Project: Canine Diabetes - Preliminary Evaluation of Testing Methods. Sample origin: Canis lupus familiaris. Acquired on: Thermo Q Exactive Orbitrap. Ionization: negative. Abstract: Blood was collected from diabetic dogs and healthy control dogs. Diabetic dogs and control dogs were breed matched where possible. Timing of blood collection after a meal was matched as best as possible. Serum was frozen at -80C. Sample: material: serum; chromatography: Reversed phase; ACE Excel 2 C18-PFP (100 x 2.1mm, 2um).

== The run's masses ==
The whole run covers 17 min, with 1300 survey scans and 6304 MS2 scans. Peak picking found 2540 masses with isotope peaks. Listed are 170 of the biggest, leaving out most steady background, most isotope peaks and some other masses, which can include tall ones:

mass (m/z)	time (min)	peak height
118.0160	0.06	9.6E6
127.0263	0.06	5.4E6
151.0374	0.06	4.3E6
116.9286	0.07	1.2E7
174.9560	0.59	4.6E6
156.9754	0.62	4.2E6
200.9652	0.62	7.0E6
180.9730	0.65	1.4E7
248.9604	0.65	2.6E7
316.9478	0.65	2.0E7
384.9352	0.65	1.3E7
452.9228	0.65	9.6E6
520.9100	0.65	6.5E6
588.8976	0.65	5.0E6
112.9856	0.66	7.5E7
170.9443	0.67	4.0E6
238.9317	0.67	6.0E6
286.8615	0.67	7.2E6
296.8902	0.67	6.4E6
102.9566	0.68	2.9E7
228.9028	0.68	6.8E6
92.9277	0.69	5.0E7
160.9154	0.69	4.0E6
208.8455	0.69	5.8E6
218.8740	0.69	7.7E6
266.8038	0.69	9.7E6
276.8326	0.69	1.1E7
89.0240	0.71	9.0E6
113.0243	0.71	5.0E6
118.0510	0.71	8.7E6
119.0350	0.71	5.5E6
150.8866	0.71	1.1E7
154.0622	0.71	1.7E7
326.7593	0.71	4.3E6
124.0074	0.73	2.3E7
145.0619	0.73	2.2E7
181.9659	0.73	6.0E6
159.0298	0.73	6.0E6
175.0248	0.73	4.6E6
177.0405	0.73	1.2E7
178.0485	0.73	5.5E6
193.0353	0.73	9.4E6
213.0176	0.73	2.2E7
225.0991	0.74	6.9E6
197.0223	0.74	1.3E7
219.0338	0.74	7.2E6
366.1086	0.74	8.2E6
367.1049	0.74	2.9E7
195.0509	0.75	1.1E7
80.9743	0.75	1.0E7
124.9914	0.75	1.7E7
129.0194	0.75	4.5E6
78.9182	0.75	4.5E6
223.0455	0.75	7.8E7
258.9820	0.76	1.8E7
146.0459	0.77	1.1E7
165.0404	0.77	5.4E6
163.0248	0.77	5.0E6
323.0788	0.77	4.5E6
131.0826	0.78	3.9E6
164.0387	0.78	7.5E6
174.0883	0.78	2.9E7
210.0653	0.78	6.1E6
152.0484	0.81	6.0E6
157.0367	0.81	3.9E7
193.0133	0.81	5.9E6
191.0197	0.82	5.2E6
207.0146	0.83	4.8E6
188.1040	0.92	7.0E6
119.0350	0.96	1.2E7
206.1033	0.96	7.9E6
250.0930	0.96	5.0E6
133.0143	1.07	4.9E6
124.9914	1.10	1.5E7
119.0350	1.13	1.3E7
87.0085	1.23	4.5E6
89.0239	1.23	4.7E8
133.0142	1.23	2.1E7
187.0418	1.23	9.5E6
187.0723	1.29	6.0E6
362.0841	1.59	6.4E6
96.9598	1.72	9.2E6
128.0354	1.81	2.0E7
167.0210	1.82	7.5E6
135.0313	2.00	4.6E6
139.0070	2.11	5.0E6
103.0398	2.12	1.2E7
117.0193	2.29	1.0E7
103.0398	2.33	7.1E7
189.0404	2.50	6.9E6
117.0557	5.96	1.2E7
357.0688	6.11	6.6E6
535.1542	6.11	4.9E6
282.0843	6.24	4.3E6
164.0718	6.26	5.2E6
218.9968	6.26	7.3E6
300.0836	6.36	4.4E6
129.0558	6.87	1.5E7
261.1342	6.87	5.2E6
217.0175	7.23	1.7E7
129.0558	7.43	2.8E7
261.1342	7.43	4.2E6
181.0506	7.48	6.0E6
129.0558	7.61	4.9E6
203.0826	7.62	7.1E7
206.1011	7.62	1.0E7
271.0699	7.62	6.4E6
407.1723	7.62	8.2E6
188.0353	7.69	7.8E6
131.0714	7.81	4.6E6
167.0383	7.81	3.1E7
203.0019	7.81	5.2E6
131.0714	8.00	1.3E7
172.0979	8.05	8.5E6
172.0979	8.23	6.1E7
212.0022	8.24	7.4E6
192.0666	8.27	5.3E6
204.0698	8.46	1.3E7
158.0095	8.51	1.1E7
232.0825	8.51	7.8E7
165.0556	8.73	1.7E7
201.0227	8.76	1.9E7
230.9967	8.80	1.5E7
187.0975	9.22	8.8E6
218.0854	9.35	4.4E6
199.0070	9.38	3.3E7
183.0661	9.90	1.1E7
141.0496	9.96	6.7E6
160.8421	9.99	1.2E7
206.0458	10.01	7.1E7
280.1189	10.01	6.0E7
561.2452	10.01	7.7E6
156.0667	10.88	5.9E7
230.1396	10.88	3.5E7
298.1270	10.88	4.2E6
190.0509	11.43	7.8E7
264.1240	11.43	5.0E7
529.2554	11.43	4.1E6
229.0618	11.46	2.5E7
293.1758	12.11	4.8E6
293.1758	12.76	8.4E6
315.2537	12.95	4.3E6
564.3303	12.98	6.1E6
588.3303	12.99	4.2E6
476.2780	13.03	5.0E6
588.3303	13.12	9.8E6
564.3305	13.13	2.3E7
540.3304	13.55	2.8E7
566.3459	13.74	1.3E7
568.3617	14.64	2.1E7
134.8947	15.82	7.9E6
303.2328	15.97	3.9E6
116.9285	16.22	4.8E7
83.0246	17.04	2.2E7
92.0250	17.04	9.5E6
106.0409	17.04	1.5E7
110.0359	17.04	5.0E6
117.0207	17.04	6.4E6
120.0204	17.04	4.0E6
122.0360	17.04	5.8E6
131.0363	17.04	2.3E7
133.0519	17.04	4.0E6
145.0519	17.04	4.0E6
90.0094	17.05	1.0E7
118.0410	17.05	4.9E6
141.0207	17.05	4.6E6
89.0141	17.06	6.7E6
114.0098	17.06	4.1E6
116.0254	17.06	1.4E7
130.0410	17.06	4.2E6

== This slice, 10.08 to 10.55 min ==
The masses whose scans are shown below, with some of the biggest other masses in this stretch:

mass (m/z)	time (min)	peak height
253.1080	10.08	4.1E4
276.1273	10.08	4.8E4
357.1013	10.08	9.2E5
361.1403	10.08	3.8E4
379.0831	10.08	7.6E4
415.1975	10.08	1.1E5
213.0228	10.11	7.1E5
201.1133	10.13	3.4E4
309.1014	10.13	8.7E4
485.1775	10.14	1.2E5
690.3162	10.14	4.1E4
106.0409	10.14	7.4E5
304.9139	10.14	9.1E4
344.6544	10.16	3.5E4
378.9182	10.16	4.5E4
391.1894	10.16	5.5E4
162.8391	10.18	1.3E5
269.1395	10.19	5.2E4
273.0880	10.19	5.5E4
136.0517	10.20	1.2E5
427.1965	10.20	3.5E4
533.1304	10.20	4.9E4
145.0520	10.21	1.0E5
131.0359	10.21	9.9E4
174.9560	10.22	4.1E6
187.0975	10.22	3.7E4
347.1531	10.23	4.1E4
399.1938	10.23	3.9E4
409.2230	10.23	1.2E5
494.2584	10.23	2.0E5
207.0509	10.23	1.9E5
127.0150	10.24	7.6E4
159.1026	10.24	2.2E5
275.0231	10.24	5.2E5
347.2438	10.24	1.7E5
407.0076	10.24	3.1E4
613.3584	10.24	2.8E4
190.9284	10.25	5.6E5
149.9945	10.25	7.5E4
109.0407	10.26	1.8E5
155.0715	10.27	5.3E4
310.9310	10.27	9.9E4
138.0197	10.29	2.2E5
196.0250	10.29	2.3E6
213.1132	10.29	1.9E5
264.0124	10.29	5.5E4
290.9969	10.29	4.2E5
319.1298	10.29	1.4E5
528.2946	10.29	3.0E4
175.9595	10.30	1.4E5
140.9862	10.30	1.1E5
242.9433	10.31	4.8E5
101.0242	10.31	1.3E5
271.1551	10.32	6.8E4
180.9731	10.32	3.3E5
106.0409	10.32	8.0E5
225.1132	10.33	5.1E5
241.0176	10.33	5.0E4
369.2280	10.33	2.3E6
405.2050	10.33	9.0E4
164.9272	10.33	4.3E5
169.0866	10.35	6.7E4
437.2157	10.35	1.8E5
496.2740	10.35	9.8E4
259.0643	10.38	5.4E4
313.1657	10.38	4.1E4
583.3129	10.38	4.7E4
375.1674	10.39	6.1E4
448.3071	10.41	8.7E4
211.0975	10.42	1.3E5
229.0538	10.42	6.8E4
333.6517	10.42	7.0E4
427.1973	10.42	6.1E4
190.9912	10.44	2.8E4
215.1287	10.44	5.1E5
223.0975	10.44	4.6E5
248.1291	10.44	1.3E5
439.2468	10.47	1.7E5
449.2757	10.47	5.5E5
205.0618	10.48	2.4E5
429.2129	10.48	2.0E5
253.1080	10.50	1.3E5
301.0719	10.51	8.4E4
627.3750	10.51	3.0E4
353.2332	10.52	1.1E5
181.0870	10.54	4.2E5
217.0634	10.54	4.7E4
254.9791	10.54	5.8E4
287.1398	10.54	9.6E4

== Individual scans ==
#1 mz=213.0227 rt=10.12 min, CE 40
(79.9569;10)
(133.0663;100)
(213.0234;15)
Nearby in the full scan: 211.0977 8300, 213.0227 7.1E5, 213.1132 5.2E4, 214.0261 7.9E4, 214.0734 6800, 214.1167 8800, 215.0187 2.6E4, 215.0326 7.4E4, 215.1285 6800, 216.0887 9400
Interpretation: C9H9O4S-; most likely C9H10O4S as [M-H]-. No structure assigned. Class: Organic sulfuric acids and derivatives.
Chance of each structure for C9H10O4S [M-H]-: (4-prop-1-enylphenyl) hydrogen sulfate, CC=Cc1ccc(OS(=O)(=O)O)cc1 (in silico) (0.13); not listed (0.87)
Assigned peaks: 133.0663 C9H9O- loss of SO3; 213.0234 C9H9O4S- precursor

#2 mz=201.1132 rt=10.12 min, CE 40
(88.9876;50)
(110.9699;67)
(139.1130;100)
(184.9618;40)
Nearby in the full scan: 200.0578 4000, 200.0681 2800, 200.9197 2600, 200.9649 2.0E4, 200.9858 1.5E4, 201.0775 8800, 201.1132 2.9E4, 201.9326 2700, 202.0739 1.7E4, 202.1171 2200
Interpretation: C10H17O4-; most likely C10H18O4 as [M-H]-. No structure assigned.
Chance of each structure for C10H18O4 [M-H]-: Sebacic acid, O=C(O)CCCCCCCCC(=O)O (0.22); 2-(2-ethylhexoxy)-2-oxoacetic acid, CCCCC(CC)COC(=O)C(=O)O (0.04); not listed (0.74)
Assigned peaks: 88.9876 C2HO4-; 139.1130 C9H15O- loss of CH2O3

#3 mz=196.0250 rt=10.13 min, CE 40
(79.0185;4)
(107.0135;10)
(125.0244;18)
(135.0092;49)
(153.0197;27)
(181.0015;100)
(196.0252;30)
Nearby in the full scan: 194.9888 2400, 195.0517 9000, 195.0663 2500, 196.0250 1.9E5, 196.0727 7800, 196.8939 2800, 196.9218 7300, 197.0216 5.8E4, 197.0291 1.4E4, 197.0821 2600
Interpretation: C8H6NO5-; most likely C8H7NO5 as [M-H]-. No structure assigned.
Chance of each structure for C8H7NO5 [M-H]-: 5-Nitrovanillin, COc1cc(C=O)cc([N+](=O)[O-])c1O (0.57); not listed (0.43)
Assigned peaks: 79.0185 C5H3O-; 125.0244 C6H5O3- loss of C2HNO2; 153.0197 C7H5O4- loss of HNCO; 196.0252 C8H6NO5- precursor

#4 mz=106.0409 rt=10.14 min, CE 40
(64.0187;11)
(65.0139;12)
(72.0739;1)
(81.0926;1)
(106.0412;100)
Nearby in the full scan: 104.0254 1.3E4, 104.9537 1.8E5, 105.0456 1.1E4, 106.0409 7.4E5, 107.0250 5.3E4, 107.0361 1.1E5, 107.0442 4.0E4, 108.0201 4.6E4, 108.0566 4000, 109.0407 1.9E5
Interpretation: C5H4N3-; most likely C5H5N3 as [M-H]-. No structure assigned.
Assigned peaks: 64.0187 C4H2N- loss of CH2N2; 65.0139 C3HN2- loss of C2H3N; 106.0412 C5H4N3- precursor

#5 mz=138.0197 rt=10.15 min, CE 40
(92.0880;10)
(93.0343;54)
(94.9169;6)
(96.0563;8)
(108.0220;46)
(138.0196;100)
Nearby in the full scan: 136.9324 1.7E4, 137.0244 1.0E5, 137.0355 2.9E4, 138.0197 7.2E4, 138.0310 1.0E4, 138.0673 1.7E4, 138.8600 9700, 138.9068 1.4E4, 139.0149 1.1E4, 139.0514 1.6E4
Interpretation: C6H4NO3-; most likely C6H5NO3 as [M-H]-. No structure assigned.

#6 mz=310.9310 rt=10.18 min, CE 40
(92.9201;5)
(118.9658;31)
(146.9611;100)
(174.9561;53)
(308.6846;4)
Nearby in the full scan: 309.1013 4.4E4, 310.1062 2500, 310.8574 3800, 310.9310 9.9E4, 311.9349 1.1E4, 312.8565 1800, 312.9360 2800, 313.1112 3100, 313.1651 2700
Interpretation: Likely inorganic or metal-containing ion. A better scan would help confirm this.

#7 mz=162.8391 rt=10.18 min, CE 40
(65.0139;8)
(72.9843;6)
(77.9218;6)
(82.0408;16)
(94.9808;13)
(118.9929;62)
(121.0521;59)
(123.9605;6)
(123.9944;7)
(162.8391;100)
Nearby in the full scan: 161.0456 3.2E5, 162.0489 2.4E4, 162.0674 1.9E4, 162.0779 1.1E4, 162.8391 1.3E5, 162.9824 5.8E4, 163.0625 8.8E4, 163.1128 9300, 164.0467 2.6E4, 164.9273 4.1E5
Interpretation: No formula scored well. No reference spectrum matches. The spectrum may be mixed.

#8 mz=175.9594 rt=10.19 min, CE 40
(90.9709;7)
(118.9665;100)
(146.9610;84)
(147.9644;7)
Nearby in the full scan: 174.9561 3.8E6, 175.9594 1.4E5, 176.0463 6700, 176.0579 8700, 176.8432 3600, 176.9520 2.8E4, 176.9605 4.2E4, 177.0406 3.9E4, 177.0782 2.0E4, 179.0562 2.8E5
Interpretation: Likely inorganic or metal-containing ion.

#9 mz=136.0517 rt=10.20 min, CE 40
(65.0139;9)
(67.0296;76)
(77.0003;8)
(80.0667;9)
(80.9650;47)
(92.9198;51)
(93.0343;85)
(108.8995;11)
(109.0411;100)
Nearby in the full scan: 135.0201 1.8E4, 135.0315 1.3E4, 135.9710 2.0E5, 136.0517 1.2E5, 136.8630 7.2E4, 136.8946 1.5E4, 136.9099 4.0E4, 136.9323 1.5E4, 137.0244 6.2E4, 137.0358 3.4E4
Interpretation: C6H6N3O-; most likely C6H7N3O as [M-H]-. No structure assigned. The spectrum may be mixed.

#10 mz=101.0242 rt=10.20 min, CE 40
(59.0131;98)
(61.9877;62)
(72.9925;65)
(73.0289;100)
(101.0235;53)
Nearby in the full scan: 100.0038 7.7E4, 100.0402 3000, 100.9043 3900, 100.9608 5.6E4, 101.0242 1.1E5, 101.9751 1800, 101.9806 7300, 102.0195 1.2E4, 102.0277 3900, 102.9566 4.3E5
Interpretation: Best ion formula, uncertain: C4H5O3-.
Assigned peaks: 59.0131 C2H3O2- loss of C2H2O; 72.9925 C2HO3- loss of C2H4; 73.0289 C3H5O2- loss of CO; 101.0235 C4H5O3- precursor

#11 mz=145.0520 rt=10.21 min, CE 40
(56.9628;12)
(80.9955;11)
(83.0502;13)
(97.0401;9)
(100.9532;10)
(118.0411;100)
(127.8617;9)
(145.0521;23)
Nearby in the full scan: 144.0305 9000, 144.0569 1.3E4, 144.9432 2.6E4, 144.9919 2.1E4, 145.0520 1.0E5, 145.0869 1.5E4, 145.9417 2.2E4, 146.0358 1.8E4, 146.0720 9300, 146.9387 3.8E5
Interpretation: C7H5N4-; most likely C7H6N4 as [M-H]-. No structure assigned. A better scan would help confirm this.
Assigned peaks: 118.0411 C6H4N3- loss of HCN; 145.0521 C7H5N4- precursor

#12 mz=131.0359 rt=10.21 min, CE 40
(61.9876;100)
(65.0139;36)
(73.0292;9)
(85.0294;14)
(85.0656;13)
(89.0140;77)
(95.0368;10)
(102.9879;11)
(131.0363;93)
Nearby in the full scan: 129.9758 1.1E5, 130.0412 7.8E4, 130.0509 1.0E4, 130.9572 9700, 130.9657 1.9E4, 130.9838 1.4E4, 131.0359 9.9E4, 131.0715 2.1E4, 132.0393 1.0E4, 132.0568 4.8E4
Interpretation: Neutral losses: CH2O2 to 85.0294. No formula scored well. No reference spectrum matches.

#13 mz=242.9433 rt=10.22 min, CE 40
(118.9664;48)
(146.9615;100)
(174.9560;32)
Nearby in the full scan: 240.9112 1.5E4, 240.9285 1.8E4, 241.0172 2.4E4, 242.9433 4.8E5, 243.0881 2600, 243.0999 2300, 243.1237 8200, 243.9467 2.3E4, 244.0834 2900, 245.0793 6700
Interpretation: Likely inorganic or metal-containing ion.

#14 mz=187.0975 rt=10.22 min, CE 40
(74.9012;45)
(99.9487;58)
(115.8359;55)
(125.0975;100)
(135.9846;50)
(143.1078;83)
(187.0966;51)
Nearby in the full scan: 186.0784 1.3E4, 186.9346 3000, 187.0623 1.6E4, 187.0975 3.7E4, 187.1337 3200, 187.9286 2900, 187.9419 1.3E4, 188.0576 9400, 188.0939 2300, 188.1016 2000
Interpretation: C9H15O4-; most likely C9H16O4 as [M-H]-. No structure assigned.

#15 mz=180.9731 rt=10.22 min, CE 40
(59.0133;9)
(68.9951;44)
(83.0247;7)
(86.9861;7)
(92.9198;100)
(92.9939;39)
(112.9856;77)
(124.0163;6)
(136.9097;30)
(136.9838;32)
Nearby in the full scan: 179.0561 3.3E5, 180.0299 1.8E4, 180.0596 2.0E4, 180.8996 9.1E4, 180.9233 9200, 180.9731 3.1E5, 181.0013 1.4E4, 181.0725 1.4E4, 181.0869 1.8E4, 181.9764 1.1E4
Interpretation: Likely inorganic or metal-containing ion.

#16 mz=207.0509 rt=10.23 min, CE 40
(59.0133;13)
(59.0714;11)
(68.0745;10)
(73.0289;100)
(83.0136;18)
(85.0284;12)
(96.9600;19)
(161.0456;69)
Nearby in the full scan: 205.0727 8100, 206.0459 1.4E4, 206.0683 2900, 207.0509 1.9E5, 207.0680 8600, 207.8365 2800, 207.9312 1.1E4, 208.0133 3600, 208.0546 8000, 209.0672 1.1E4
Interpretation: Composition C7H11O7-; not identified further.
Assigned peaks: 59.0133 C2H3O2-; 73.0289 C3H5O2-; 83.0136 C4H3O2-; 161.0456 C6H9O5- loss of CH2O2

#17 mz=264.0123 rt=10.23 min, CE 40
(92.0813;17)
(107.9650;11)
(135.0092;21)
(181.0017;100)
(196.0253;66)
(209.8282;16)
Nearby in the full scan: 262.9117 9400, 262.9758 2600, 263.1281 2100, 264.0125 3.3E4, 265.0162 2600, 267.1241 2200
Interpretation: Appears at about the same time as scan 3, and together they fit one molecule, C8H7NO5, as [M-H]- there and [M-H+HCOONa]- here. So this ion is probably C9H7NNaO7-.
Assigned peaks: 196.0253 C8H6NO5- loss of CHNaO2

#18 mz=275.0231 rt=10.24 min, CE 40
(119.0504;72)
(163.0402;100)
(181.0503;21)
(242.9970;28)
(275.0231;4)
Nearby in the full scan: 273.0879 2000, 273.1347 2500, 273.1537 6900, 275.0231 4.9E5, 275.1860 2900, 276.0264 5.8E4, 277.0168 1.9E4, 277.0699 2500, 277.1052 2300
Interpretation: C10H11O7S-; most likely C10H12O7S as [M-H]-. No structure assigned. Class: Benzene and substituted derivatives.
Assigned peaks: 119.0504 C8H7O-; 163.0402 C9H7O3-; 181.0503 C9H9O4- loss of CH2O3S; 242.9970 C9H7O6S- loss of CH4O; 275.0231 C10H11O7S- precursor

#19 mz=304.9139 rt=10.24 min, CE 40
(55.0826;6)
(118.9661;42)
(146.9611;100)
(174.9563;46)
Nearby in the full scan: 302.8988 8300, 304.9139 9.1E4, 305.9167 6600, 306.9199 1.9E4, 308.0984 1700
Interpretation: Likely inorganic or metal-containing ion.

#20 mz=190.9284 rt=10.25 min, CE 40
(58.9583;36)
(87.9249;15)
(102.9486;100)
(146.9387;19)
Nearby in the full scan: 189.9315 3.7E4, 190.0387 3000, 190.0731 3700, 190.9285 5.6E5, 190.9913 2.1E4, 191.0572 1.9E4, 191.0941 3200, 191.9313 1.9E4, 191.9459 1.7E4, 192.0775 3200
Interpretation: Likely inorganic or metal-containing ion.

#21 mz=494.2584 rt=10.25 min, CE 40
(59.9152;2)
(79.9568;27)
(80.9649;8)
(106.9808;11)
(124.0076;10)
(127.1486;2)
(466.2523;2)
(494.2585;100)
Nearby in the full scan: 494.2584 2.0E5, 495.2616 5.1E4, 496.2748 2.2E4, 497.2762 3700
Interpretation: C26H40NO6S-; most likely C26H41NO6S as [M-H]-. No structure assigned. Class: Steroids and steroid derivatives.
Chance of each structure for C26H41NO6S [M-H]-: CC(=CCC(=O)NCCS(=O)(=O)O)C1CCC2C3C(O)CC4CC(=O)CCC4(C)C3CCC12C (0.06); CC(CCC(=O)NCCS(=O)(=O)O)C1CCC2C3C=CC4CC(=O)CCC4(C)C3CC(O)C12C (in silico) (0.04); not listed (0.90)
Assigned peaks: 80.9649 HO3S-; 106.9808 C2H3O3S-; 124.0076 C2H6NO3S-; 127.1486 C9H19-; 494.2585 C26H40NO6S- precursor

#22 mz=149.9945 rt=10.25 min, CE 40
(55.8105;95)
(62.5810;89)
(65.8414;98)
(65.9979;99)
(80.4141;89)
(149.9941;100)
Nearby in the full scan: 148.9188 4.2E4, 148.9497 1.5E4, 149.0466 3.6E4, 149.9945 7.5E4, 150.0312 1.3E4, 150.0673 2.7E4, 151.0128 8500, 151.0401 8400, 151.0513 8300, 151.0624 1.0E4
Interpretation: Likely inorganic or metal-containing ion. A better scan would help confirm this.

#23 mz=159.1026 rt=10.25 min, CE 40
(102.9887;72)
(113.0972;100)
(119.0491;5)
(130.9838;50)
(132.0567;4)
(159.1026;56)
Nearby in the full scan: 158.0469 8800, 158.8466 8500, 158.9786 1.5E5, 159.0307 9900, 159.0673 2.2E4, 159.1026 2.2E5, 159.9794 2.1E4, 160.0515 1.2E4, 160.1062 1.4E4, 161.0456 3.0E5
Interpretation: Best ion formula, uncertain: C8H15O3-.

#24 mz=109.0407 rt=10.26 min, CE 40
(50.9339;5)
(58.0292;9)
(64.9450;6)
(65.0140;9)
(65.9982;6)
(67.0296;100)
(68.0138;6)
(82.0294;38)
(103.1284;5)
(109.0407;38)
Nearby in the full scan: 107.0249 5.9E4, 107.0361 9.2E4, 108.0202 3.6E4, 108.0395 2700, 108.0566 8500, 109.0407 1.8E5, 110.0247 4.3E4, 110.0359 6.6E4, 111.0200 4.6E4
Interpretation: C5H5N2O-; most likely C5H6N2O as [M-H]-. No structure assigned.
Chance of each structure for C5H6N2O [M-H]-: N-[(Z)-2-cyanoethenyl]acetamide, CC(=O)NC=CC#N (0.30); N-(1-cyanoethenyl)acetamide, C=C(C#N)NC(C)=O (0.12); 1-Acetylimidazole, CC(=O)n1ccnc1 (0.04); not listed (0.54)
Assigned peaks: 65.0140 C3HN2- loss of C2H4O; 65.9982 C3NO- loss of C2H5N; 67.0296 C3H3N2- loss of C2H2O; 68.0138 C3H2NO- loss of C2H3N; 82.0294 C4H4NO- loss of HCN; 109.0407 C5H5N2O- precursor

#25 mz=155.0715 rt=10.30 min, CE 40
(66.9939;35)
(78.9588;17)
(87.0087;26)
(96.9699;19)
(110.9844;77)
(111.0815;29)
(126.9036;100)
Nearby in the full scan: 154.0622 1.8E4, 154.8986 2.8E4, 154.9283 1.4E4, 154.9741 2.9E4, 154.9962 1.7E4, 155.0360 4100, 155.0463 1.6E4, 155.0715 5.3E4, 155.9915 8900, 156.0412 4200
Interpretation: No formula scored well. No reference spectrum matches. The spectrum may be mixed.

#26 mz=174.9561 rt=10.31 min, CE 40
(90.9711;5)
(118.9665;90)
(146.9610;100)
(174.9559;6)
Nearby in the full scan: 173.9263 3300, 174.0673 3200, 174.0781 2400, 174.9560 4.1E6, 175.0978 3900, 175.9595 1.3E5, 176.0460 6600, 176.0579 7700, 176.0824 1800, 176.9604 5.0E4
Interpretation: Reads as calcium adduct ion (CaC3H3O6-).

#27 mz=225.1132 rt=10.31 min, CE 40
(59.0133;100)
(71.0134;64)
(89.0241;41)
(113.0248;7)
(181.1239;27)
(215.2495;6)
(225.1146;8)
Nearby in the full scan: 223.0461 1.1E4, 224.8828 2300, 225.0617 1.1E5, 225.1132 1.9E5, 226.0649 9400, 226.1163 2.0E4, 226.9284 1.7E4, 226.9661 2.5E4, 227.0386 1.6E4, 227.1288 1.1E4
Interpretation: C12H17O4-; most likely C12H18O4 as [M-H]-. No structure assigned.
Assigned peaks: 59.0133 C2H3O2-; 71.0134 C3H3O2-; 89.0241 C3H5O3-; 113.0248 C5H5O3-; 181.1239 C11H17O2- loss of CO2; 225.1146 C12H17O4- precursor

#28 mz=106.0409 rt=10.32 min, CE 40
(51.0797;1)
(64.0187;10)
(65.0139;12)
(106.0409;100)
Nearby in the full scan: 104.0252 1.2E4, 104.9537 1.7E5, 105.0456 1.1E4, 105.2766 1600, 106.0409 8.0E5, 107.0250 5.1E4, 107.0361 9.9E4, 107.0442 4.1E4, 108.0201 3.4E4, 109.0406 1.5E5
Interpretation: C5H4N3-; most likely C5H5N3 as [M-H]-. No structure assigned.
Assigned peaks: 64.0187 C4H2N- loss of CH2N2; 65.0139 C3HN2- loss of C2H3N; 106.0409 C5H4N3- precursor

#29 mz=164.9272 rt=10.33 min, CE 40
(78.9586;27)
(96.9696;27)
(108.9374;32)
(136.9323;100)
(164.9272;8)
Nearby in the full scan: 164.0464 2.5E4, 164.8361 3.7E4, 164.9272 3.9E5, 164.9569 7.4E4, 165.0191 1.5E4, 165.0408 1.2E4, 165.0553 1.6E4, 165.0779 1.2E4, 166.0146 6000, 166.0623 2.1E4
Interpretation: Likely inorganic or metal-containing ion.

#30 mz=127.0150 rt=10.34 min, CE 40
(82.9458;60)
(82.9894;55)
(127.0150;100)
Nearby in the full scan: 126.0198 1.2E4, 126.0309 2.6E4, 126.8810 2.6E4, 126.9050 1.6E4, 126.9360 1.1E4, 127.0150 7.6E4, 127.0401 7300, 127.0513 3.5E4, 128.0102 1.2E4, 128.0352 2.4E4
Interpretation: Best ion formula, uncertain: C4H3N2O3-. A better scan would help confirm this. The spectrum may be mixed.

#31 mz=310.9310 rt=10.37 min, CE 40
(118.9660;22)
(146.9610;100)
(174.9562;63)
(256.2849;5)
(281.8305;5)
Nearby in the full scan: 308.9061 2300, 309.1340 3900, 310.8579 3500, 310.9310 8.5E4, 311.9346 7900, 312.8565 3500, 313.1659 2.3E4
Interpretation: Likely inorganic or metal-containing ion. A better scan would help confirm this.

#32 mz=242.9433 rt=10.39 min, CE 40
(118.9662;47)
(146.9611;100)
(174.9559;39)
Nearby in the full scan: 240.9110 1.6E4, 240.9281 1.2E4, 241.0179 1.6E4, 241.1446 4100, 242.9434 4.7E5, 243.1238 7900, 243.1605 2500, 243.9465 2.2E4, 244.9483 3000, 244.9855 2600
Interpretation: Likely inorganic or metal-containing ion. A better scan would help confirm this.

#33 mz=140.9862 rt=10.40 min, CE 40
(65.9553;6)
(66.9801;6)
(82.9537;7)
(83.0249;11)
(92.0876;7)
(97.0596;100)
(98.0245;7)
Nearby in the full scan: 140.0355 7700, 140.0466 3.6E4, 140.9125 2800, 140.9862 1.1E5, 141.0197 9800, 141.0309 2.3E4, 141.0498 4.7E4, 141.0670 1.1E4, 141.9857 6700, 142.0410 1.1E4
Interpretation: No formula scored well. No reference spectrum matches.

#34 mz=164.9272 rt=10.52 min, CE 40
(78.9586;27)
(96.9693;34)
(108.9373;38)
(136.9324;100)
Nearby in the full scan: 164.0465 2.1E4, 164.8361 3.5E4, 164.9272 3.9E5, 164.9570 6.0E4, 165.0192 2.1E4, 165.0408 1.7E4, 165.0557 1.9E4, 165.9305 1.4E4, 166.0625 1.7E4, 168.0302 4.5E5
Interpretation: Likely inorganic or metal-containing ion.

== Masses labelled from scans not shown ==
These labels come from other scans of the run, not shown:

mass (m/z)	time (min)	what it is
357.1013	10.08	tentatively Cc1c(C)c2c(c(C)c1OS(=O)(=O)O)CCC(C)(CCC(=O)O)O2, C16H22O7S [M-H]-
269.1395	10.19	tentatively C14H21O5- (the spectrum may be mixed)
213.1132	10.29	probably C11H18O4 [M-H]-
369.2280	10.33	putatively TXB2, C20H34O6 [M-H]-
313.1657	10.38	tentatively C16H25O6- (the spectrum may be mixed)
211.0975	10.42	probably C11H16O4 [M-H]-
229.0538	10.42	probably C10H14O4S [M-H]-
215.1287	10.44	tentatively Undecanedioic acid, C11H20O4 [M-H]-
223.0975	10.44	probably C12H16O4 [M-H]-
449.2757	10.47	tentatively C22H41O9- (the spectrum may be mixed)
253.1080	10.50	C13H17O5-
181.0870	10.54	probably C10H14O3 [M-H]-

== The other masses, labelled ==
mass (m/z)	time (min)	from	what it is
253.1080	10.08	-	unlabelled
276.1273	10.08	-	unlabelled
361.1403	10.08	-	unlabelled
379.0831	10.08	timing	probably [M+Na-2H]- of the molecule that gives 357.1013 (C16H22O7S)
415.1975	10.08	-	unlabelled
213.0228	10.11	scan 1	probably C9H10O4S [M-H]-
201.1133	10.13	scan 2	probably C10H18O4 [M-H]-
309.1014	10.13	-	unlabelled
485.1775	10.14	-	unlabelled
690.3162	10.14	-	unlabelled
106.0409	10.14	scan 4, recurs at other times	probably C5H5N3 [M-H]- (perhaps background, or a peak's tail)
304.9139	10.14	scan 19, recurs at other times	probably an inorganic or metal-containing ion (perhaps background, or a peak's tail)
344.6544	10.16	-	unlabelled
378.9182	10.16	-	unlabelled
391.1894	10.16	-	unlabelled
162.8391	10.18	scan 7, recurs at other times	unlabelled (perhaps background, or a peak's tail)
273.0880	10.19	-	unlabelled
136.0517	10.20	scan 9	probably C6H7N3O [M-H]- (the spectrum may be mixed)
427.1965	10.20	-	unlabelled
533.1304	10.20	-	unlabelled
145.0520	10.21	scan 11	probably C7H6N4 [M-H]-
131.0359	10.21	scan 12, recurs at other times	unlabelled (perhaps background, or a peak's tail)
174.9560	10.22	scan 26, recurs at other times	probably a calcium adduct ion (perhaps background, or a peak's tail)
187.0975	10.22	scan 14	probably C9H16O4 [M-H]-
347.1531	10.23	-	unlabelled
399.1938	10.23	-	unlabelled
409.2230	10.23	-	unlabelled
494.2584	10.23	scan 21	probably C26H41NO6S [M-H]-
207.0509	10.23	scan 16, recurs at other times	C7H11O7- (perhaps background, or a peak's tail)
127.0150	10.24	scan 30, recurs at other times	tentatively C4H3N2O3- (the spectrum may be mixed) (perhaps background, or a peak's tail)
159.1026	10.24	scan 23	tentatively C8H15O3-
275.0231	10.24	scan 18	probably C10H12O7S [M-H]-
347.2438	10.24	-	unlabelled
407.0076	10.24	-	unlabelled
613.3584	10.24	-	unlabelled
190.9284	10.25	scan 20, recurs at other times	probably an inorganic or metal-containing ion (perhaps background, or a peak's tail)
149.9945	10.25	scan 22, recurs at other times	probably an inorganic or metal-containing ion (perhaps background, or a peak's tail)
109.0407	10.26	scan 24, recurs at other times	probably C5H6N2O [M-H]- (perhaps background, or a peak's tail)
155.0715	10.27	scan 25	unlabelled
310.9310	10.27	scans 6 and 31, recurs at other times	probably an inorganic or metal-containing ion (perhaps background, or a peak's tail)
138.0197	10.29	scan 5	probably C6H5NO3 [M-H]-
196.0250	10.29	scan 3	probably C8H7NO5 [M-H]-
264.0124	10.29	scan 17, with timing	probably [M-H+HCOONa]- of the molecule that gives 196.0250 (C8H7NO5)
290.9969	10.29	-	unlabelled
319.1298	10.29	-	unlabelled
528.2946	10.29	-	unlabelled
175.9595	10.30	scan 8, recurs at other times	probably an inorganic or metal-containing ion (perhaps background, or a peak's tail)
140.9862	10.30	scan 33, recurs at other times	unlabelled (perhaps background, or a peak's tail)
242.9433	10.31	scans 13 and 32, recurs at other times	probably an inorganic or metal-containing ion (perhaps background, or a peak's tail)
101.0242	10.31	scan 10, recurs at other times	tentatively C4H5O3- (perhaps background, or a peak's tail)
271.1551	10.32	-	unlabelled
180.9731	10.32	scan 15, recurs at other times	probably an inorganic or metal-containing ion (perhaps background, or a peak's tail)
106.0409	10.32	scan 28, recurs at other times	probably C5H5N3 [M-H]- (perhaps background, or a peak's tail)
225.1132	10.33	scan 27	probably C12H18O4 [M-H]-
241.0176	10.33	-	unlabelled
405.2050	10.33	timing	probably [M+Cl]- of the molecule that gives 369.2280 (putatively TXB2)
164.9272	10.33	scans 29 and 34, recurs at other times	probably an inorganic or metal-containing ion (perhaps background, or a peak's tail)
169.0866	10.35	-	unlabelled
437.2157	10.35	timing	probably [M-H+HCOONa]- of the molecule that gives 369.2280 (putatively TXB2)
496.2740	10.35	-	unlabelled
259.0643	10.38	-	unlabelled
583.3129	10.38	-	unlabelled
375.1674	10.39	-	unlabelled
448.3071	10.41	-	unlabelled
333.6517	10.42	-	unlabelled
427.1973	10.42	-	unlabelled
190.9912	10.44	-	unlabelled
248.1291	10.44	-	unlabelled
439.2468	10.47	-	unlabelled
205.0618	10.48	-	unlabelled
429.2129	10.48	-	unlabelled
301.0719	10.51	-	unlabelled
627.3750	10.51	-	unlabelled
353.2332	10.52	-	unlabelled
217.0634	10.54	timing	probably [M+Cl]- of the molecule that gives 181.0870 (C10H14O3)
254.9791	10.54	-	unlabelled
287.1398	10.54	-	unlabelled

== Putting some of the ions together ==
- At 10.08 min, 2 masses probably come from one molecule, tentatively Cc1c(C)c2c(c(C)c1OS(=O)(=O)O)CCC(C)(CCC(=O)O)O2 (C16H22O7S): 357.1013 [M-H]- and 379.0831 [M+Na-2H]-.
- At 10.29 min, 2 masses probably come from one molecule, C8H7NO5: 196.0250 [M-H]- and 264.0124 [M-H+HCOONa]-.
- At 10.33 min, 3 masses probably come from one molecule, putatively TXB2 (C20H34O6): 369.2280 [M-H]-, 405.2050 [M+Cl]- and 437.2157 [M-H+HCOONa]-.
- At 10.54 min, 2 masses probably come from one molecule, C10H14O3: 181.0870 [M-H]- and 217.0634 [M+Cl]-.